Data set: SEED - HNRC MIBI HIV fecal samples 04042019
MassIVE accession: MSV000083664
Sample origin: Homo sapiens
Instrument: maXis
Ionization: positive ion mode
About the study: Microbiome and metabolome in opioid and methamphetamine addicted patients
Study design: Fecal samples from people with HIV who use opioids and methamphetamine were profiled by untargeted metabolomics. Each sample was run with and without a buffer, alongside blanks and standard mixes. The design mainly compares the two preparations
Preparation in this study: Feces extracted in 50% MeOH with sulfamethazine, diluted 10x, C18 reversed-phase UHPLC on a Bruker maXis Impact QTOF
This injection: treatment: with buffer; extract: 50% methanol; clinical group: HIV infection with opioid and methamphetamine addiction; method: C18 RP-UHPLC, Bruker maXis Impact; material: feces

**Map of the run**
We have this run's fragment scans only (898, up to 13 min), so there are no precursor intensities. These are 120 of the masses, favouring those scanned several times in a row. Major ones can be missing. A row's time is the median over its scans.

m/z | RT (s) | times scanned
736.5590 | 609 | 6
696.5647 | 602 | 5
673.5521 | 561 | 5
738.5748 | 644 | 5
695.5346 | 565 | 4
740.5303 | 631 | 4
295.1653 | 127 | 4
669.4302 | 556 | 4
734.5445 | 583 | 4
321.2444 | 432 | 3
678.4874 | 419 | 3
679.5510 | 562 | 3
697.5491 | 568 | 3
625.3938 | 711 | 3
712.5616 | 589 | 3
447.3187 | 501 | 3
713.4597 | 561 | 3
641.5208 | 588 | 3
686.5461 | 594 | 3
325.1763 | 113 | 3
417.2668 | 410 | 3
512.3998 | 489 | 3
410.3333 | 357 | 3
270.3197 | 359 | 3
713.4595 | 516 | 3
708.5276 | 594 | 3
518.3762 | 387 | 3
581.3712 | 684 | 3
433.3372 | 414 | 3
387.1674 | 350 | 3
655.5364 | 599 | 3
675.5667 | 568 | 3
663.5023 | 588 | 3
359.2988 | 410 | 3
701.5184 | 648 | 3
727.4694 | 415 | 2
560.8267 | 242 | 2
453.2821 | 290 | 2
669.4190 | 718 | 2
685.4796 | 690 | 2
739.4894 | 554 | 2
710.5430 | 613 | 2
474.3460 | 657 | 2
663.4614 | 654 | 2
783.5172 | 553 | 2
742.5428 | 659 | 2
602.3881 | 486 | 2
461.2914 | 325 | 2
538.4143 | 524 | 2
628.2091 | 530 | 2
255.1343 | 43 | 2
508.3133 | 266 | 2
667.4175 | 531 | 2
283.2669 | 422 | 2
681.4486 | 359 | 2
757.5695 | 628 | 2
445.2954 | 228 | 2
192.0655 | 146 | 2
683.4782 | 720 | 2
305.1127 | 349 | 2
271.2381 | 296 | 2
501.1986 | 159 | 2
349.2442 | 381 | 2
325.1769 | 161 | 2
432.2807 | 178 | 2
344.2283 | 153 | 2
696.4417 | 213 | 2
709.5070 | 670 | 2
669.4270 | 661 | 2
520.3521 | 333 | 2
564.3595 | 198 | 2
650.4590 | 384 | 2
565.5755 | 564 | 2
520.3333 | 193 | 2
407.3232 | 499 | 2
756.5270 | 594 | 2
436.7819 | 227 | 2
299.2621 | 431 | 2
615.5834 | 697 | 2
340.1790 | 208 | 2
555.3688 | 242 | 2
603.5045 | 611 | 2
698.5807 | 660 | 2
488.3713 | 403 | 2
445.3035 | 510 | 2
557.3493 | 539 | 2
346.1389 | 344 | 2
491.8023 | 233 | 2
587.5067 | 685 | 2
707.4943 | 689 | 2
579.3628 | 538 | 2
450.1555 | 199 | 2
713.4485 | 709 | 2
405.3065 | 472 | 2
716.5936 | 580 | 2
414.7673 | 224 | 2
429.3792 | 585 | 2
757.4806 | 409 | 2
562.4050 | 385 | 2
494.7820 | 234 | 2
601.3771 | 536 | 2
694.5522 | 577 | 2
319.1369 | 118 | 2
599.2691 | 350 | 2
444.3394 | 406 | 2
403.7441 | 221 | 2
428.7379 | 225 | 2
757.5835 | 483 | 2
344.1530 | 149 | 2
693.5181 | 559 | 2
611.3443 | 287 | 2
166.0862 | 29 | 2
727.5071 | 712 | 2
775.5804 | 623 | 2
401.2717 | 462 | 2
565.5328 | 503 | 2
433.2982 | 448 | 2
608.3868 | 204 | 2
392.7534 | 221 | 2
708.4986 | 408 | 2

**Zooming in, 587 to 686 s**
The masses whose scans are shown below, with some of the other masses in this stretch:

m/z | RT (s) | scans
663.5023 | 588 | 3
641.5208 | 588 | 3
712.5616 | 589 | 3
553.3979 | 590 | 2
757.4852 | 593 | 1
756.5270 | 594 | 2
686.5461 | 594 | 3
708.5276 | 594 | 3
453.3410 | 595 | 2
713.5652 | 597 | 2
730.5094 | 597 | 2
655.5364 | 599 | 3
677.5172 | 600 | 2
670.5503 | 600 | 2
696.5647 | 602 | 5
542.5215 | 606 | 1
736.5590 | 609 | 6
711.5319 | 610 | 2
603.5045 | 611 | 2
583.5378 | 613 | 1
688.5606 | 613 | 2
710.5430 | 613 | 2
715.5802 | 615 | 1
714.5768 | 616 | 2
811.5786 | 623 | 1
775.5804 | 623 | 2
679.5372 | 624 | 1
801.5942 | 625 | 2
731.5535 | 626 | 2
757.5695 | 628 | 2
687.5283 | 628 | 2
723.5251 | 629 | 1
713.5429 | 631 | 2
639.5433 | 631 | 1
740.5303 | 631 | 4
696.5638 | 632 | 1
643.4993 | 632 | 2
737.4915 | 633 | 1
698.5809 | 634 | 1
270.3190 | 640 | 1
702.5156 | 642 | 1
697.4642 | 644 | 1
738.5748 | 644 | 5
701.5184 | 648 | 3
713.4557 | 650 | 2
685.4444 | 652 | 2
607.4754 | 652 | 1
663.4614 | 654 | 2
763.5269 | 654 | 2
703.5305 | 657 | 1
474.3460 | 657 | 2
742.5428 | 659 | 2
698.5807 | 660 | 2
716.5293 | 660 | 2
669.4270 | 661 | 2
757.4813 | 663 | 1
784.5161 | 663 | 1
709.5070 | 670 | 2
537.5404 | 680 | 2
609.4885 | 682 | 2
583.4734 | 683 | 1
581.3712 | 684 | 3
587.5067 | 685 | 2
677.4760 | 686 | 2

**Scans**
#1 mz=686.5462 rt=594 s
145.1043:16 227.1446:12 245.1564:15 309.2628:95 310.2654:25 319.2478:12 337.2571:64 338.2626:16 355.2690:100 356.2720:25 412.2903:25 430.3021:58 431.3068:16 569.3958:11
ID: Ion C42H72NO6+, likely [M+H]+ of C42H71NO6; structure open.

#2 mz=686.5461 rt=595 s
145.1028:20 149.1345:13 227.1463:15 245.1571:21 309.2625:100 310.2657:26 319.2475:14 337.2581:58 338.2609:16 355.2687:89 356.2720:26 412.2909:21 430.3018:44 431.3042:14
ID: Ion C42H72NO6+, likely [M+H]+ of C42H71NO6; structure open.

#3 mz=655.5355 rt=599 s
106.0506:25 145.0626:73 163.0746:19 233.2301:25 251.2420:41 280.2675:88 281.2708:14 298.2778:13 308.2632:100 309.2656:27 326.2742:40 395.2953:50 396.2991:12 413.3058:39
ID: Ion formula probably C42H71O5+. This scan alone may not settle the call. Much of the strong signal is not assigned to this ion.

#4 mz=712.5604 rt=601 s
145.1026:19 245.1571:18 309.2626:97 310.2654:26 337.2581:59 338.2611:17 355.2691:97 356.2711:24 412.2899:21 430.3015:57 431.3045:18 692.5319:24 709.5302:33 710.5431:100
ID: Ion formula probably C44H74NO6+. This scan alone may not settle the call.

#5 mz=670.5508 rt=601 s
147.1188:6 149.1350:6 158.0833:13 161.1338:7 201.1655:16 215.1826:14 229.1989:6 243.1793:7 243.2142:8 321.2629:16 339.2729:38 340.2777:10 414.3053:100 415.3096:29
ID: [M+H-H2O]+ of C42H73NO6; a weak lead is CCCCCCCCCCCCCCCC(=O)OC1CCC2(C)C(CCC3C2CC(O)C2(C)C(C(C)CCC(=O)NCC(=O)O)CCC32)C1 or something close to it.
Fragment ions: 414.3053 C26H40NO3+; 321.2629 C17H37O5+; 201.1655 C15H21+; 161.1338 C12H17+; 158.0833 C7H12NO3+; 147.1188 C11H15+

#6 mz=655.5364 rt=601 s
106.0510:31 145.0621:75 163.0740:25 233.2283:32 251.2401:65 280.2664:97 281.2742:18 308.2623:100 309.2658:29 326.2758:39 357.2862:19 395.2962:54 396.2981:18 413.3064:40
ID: Ion formula probably C42H71O5+. This scan alone may not settle the call. Much of the strong signal is not assigned to this ion.

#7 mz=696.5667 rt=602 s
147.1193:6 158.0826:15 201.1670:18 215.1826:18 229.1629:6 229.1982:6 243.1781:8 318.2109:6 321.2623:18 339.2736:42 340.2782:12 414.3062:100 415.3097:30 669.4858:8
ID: Ion formula probably C44H74NO5+. Much of the strong signal is not assigned to this ion.

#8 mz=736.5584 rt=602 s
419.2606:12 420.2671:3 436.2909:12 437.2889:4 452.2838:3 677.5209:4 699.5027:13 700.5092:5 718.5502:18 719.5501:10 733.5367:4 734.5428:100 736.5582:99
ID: Ion formula probably C44H75NNaO6+. This scan alone may not settle the call.

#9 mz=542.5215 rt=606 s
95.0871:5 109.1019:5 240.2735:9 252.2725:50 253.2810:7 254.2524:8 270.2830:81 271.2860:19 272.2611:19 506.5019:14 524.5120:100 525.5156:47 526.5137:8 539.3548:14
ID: Ion formula probably C33H68NO4+. This scan alone may not settle the call.

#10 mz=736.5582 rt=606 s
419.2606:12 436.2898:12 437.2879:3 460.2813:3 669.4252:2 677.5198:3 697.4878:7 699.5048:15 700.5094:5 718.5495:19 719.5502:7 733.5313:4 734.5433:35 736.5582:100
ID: Ion formula probably C44H75NNaO6+. This scan alone may not settle the call.

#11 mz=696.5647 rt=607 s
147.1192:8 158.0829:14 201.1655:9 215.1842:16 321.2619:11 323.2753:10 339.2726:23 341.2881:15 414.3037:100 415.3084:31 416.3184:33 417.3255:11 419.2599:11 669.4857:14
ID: Ion formula probably C44H74NO5+. This scan alone may not settle the call.
Structure candidates for C44H73NO5 [M+H]+, most likely first: CCCCCC=CCC=CCCCCCCCC(=O)OC1CCC2(C)C(CCC3C2CCC2(C)C(C(C)CCC(=O)NCC(=O)O)CCC32)C1, p=20%; not listed, p=80%
Fragment ions: 416.3184 C26H42NO3+; 414.3037 C26H40NO3+; 341.2881 C24H37O+; 339.2726 C24H35O+; 323.2753 C24H35+; 201.1655 C15H21+; 158.0829 C7H12NO3+

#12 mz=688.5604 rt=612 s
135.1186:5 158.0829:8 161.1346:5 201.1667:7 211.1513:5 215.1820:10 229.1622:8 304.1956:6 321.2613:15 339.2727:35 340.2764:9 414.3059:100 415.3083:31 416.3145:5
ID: Ion formula probably C42H74NO6+. Much of the strong signal is not assigned to this ion.

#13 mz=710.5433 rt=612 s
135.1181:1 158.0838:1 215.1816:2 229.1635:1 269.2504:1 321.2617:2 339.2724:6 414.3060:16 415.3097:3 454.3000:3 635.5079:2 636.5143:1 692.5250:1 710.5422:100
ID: Ion formula probably C44H72NO6+.

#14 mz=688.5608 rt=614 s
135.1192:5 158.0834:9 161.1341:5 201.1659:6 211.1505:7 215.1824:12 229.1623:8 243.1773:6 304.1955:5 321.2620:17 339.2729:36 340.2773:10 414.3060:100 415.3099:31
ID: Ion formula probably C42H74NO6+. Much of the strong signal is not assigned to this ion.

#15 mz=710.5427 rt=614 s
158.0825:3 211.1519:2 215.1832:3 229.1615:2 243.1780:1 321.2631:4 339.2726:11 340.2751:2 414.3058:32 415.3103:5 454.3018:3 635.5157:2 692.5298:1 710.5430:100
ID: Ion formula probably C44H72NO6+. This scan alone may not settle the call.

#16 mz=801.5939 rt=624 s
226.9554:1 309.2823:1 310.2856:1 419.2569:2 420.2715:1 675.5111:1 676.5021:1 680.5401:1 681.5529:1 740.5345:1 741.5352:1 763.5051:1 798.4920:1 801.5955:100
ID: Ion formula probably C46H82NaO9+. Another ion of the same compound would help confirm this.
Fragment ions: 801.5955 C46H82NaO9+ precursor; 681.5529 C44H73O5+; 675.5111 C39H72NaO7+; 309.2823 C20H37O2+

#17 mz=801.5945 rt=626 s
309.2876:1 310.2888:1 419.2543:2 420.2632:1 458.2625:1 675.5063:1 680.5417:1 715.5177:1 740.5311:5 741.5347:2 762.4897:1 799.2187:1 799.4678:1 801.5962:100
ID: Ion formula probably C46H82NaO9+. Another ion of the same compound would help confirm this.

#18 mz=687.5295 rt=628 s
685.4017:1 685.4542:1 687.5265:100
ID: Ion formula probably C44H72NaO4+. Another ion of the same compound would help confirm this.

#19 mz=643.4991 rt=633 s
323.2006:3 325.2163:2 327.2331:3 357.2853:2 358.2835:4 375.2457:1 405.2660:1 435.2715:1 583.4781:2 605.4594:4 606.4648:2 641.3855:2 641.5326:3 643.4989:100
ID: Ion formula probably C38H68NaO6+. This scan alone may not settle the call.
Fragment ions: 643.4989 C38H68NaO6+ precursor; 583.4781 C38H63O4+

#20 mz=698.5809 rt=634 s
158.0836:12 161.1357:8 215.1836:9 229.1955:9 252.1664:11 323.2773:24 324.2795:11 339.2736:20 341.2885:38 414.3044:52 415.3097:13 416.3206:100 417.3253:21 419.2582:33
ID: [M+H]+ of C44H75NO5; a weak lead is CCCCCCCCC=CCCCCCCCC(=O)OC1CCC2(C)C(CCC3C2CCC2(C)C(C(C)CCC(=O)NCC(=O)O)CCC32)C1 or something close to it. This scan alone may not settle the call.
Structure candidates for C44H75NO5 [M+H]+, most likely first: CCCCCCCCC=CCCCCCCCC(=O)OC1CCC2(C)C(CCC3C2CCC2(C)C(C(C)CCC(=O)NCC(=O)O)CCC32)C1, p=36%; CCCCCCCCC=CCCCCCCCC(=O)OC1CC2C(CCC3CCCCC32C)C2CCC(C(C)CCC(=O)NCC(=O)O)C12C (in silico), p=4%; not listed, p=60%
Fragment ions: 416.3206 C26H42NO3+; 414.3044 C26H40NO3+; 323.2773 C24H35+; 229.1955 C17H25+

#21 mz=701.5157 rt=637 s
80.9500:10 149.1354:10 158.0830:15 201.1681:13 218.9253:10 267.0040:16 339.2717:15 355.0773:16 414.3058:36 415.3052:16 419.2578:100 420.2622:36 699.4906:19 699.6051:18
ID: Ion formula probably C44H70NaO5+. Another ion of the same compound would help confirm this.

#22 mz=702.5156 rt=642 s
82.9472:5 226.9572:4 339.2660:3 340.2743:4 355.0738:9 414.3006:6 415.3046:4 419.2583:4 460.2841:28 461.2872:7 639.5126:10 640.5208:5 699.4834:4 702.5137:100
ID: Ion formula probably C44H70NaO5+. What was isolated is the M+1 isotope of that ion.

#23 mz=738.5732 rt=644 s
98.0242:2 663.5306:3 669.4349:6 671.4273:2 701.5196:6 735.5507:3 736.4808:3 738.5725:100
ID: Ion formula probably C44H77NNaO6+. Another ion of the same compound would help confirm this.

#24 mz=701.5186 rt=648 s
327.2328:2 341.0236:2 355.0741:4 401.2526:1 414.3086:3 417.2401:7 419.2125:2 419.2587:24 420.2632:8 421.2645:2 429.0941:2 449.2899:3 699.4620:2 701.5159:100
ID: Ion formula probably C44H70NaO5+. This scan alone may not settle the call.
Fragment ions: 701.5159 C44H70NaO5+ precursor; 417.2401 C26H34NaO3+

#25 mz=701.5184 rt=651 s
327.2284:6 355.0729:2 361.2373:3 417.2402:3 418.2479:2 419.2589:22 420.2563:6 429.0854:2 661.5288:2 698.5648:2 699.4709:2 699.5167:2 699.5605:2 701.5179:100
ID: Ion formula probably C44H70NaO5+. This scan alone may not settle the call.
Fragment ions: 701.5179 C44H70NaO5+ precursor; 417.2402 C26H34NaO3+

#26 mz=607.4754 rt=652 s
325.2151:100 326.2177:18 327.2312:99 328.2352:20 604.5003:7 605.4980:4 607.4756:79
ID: Ion C38H64NaO4+, likely [M+Na]+ of C38H64O4; structure open. This scan alone may not settle the call.
Structure candidates for C38H64O4 [M+Na]+, most likely first: CCCCCC=CCC=CCC=CCC=CCCCC(=O)OC(CC=CCCCCCCCC(=O)O)CCCCCC, p=19%; CCC=CCC=CCC=CCC=CCC=CCCCC(=O)OC(CCCCCCCCC)CCCCCCCC(=O)O, p=6%; CCC=CCC=CCC=CCC=CCC=CCCCC(=O)OC(CCCCCCCC)CCCCCCCCC(=O)O, p=4%; CCC=CCC=CCC=CCC=CCC=CCCCC(=O)OC(CCCCCCC)CCCCCCCCCC(=O)O, p=4%; not listed, p=67%

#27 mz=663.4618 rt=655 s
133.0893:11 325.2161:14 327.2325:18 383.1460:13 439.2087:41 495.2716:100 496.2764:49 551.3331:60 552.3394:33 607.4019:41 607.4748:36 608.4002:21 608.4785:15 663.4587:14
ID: Likely Tris(2,4-di-tert-butylphenyl)phosphate, CC(C)(C)c1ccc(OP(=O)(Oc2ccc(C(C)(C)C)cc2C(C)(C)C)Oc2ccc(C(C)(C)C)cc2C(C)(C)C)c(C(C)(C)C)c1 (C42H63O4P, [M+H]+). Class: Organic phosphoric acids and derivatives. This scan alone may not settle the call.
Structure candidates for C42H63O4P [M+H]+, most likely first: Tris(2,4-di-tert-butylphenyl)phosphate, CC(C)(C)c1ccc(OP(=O)(Oc2ccc(C(C)(C)C)cc2C(C)(C)C)Oc2ccc(C(C)(C)C)cc2C(C)(C)C)c(C(C)(C)C)c1, p=74%; tris(3,5-ditert-butylphenyl) phosphate, CC(C)(C)c1cc(OP(=O)(Oc2cc(C(C)(C)C)cc(C(C)(C)C)c2)Oc2cc(C(C)(C)C)cc(C(C)(C)C)c2)cc(C(C)(C)C)c1, p=3%; not listed, p=23%
Fragment ions: 663.4587 C42H64O4P+ precursor; 551.3331 C34H48O4P+; 495.2716 C30H40O4P+; 439.2087 C26H32O4P+

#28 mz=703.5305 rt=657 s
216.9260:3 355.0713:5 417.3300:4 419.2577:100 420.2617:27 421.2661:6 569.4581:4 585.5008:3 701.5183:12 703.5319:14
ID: Composition C44H72NaO5+; not identified further. Another ion of the same compound would help confirm this.
Fragment ions: 703.5319 C44H72NaO5+ precursor; 419.2577 C26H36NaO3+

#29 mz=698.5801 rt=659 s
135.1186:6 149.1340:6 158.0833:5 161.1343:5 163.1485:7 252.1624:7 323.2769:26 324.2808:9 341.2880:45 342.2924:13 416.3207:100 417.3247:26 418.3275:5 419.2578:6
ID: [M+H]+ of C44H75NO5; a weak lead is CCCCCCCCC=CCCCCCCCC(=O)OC1CCC2(C)C(CCC3C2CCC2(C)C(C(C)CCC(=O)NCC(=O)O)CCC32)C1 or something close to it.
Fragment ions: 416.3207 C26H42NO3+; 341.2880 C24H37O+; 323.2769 C24H35+; 252.1624 C14H22NO3+; 163.1485 C12H19+; 161.1343 C12H17+; 158.0833 C7H12NO3+; 149.1340 C11H17+; 135.1186 C10H15+

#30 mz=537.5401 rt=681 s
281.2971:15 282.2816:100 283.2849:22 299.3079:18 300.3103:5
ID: [M+H]+ of C34H68N2O2; a weak lead is N-[2-(hexadecanoylamino)ethyl]hexadecanamide, CCCCCCCCCCCCCCCC(=O)NCCNC(=O)CCCCCCCCCCCCCCC or something close to it. Class: Fatty Acyls.
Fragment ions: 299.3079 C18H39N2O+; 282.2816 C18H36NO+; 281.2971 C18H37N2+

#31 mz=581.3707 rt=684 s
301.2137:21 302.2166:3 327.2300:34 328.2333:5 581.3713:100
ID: Ion formula probably C30H54NaO9+. Another ion of the same compound would help confirm this.
Fragment ions: 581.3713 C30H54NaO9+ precursor; 327.2300 C20H32NaO2+

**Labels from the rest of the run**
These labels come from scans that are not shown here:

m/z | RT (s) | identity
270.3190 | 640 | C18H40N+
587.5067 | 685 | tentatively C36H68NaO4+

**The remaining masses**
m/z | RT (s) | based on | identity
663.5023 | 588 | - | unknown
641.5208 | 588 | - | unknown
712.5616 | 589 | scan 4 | tentatively C44H74NO6+
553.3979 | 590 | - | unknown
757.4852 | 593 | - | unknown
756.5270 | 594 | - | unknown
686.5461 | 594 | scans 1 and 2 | probably C42H71NO6 [M+H]+
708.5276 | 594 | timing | probably [M+Na]+ of the molecule that gives 686.5461 (C42H71NO6)
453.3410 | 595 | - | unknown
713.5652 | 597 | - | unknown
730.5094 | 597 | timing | probably [M+2Na-H]+ of the molecule that gives 686.5461 (C42H71NO6)
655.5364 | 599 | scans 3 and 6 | tentatively C42H71O5+ (the spectrum may be mixed)
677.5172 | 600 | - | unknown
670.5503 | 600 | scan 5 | tentatively CCCCCCCCCCCCCCCC(=O)OC1CCC2(C)C(CCC3C2CC(O)C2(C)C(C(C)CCC(=O)NCC(=O)O)CCC32)C1 or an isomer, C42H73NO6 [M+H-H2O]+
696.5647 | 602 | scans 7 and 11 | tentatively C44H74NO5+ (the spectrum may be mixed)
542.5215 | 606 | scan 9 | tentatively C33H68NO4+
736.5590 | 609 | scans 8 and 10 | tentatively C44H75NNaO6+
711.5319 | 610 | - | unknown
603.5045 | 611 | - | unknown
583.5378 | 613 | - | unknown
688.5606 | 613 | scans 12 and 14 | tentatively C42H74NO6+ (the spectrum may be mixed)
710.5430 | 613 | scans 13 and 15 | tentatively C44H72NO6+
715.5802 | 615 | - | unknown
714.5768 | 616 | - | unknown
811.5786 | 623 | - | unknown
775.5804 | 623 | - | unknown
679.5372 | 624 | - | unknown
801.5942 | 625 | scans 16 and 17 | tentatively C46H82NaO9+
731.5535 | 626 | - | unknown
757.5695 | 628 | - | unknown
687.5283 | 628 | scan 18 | tentatively C44H72NaO4+
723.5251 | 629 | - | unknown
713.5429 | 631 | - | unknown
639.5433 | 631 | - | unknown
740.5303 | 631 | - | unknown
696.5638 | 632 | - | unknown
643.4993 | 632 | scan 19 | tentatively C38H68NaO6+
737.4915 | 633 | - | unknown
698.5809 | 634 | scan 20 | tentatively CCCCCCCCC=CCCCCCCCC(=O)OC1CCC2(C)C(CCC3C2CCC2(C)C(C(C)CCC(=O)NCC(=O)O)CCC32)C1 or an isomer, C44H75NO5 [M+H]+
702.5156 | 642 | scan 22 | perhaps an isotope peak of C44H70NaO5+
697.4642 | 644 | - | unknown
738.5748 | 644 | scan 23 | tentatively C44H77NNaO6+
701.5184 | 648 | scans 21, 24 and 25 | tentatively C44H70NaO5+
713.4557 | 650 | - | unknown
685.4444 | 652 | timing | probably [M+Na]+ of the molecule that gives 663.4614 (likely Tris(2,4-di-tert-butylphenyl)phosphate), usually a lab contaminant
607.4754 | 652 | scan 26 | probably C38H64O4 [M+Na]+
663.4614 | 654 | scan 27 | likely Tris(2,4-di-tert-butylphenyl)phosphate, C42H63O4P [M+H]+, usually a lab contaminant
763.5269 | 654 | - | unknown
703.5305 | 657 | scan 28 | probably C44H72NaO5+
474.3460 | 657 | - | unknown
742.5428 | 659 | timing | probably [M+2Na-H]+ of the molecule that gives 698.5807 (C44H75NO5)
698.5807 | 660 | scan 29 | tentatively CCCCCCCCC=CCCCCCCCC(=O)OC1CCC2(C)C(CCC3C2CCC2(C)C(C(C)CCC(=O)NCC(=O)O)CCC32)C1 or an isomer, C44H75NO5 [M+H]+
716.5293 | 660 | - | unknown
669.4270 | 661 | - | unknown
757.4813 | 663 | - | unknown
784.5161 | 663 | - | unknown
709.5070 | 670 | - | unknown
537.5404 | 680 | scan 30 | tentatively N-[2-(hexadecanoylamino)ethyl]hexadecanamide or an isomer, C34H68N2O2 [M+H]+, usually a lab contaminant
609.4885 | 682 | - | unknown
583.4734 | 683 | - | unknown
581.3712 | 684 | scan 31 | tentatively C30H54NaO9+
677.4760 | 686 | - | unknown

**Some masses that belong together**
- At 594 s, 3 masses probably come from one molecule, C42H71NO6: 686.5461 [M+H]+, 708.5276 [M+Na]+ and 730.5094 [M+2Na-H]+.
- At 654 s, 2 masses probably come from one molecule, likely Tris(2,4-di-tert-butylphenyl)phosphate (C42H63O4P), usually a lab contaminant: 663.4614 [M+H]+ and 685.4444 [M+Na]+.
- At 660 s, 2 masses probably come from one molecule, tentatively CCCCCCCCC=CCCCCCCCC(=O)OC1CCC2(C)C(CCC3C2CCC2(C)C(C(C)CCC(=O)NCC(=O)O)CCC32)C1 or an isomer (C44H75NO5): 698.5807 [M+H]+ and 742.5428 [M+2Na-H]+.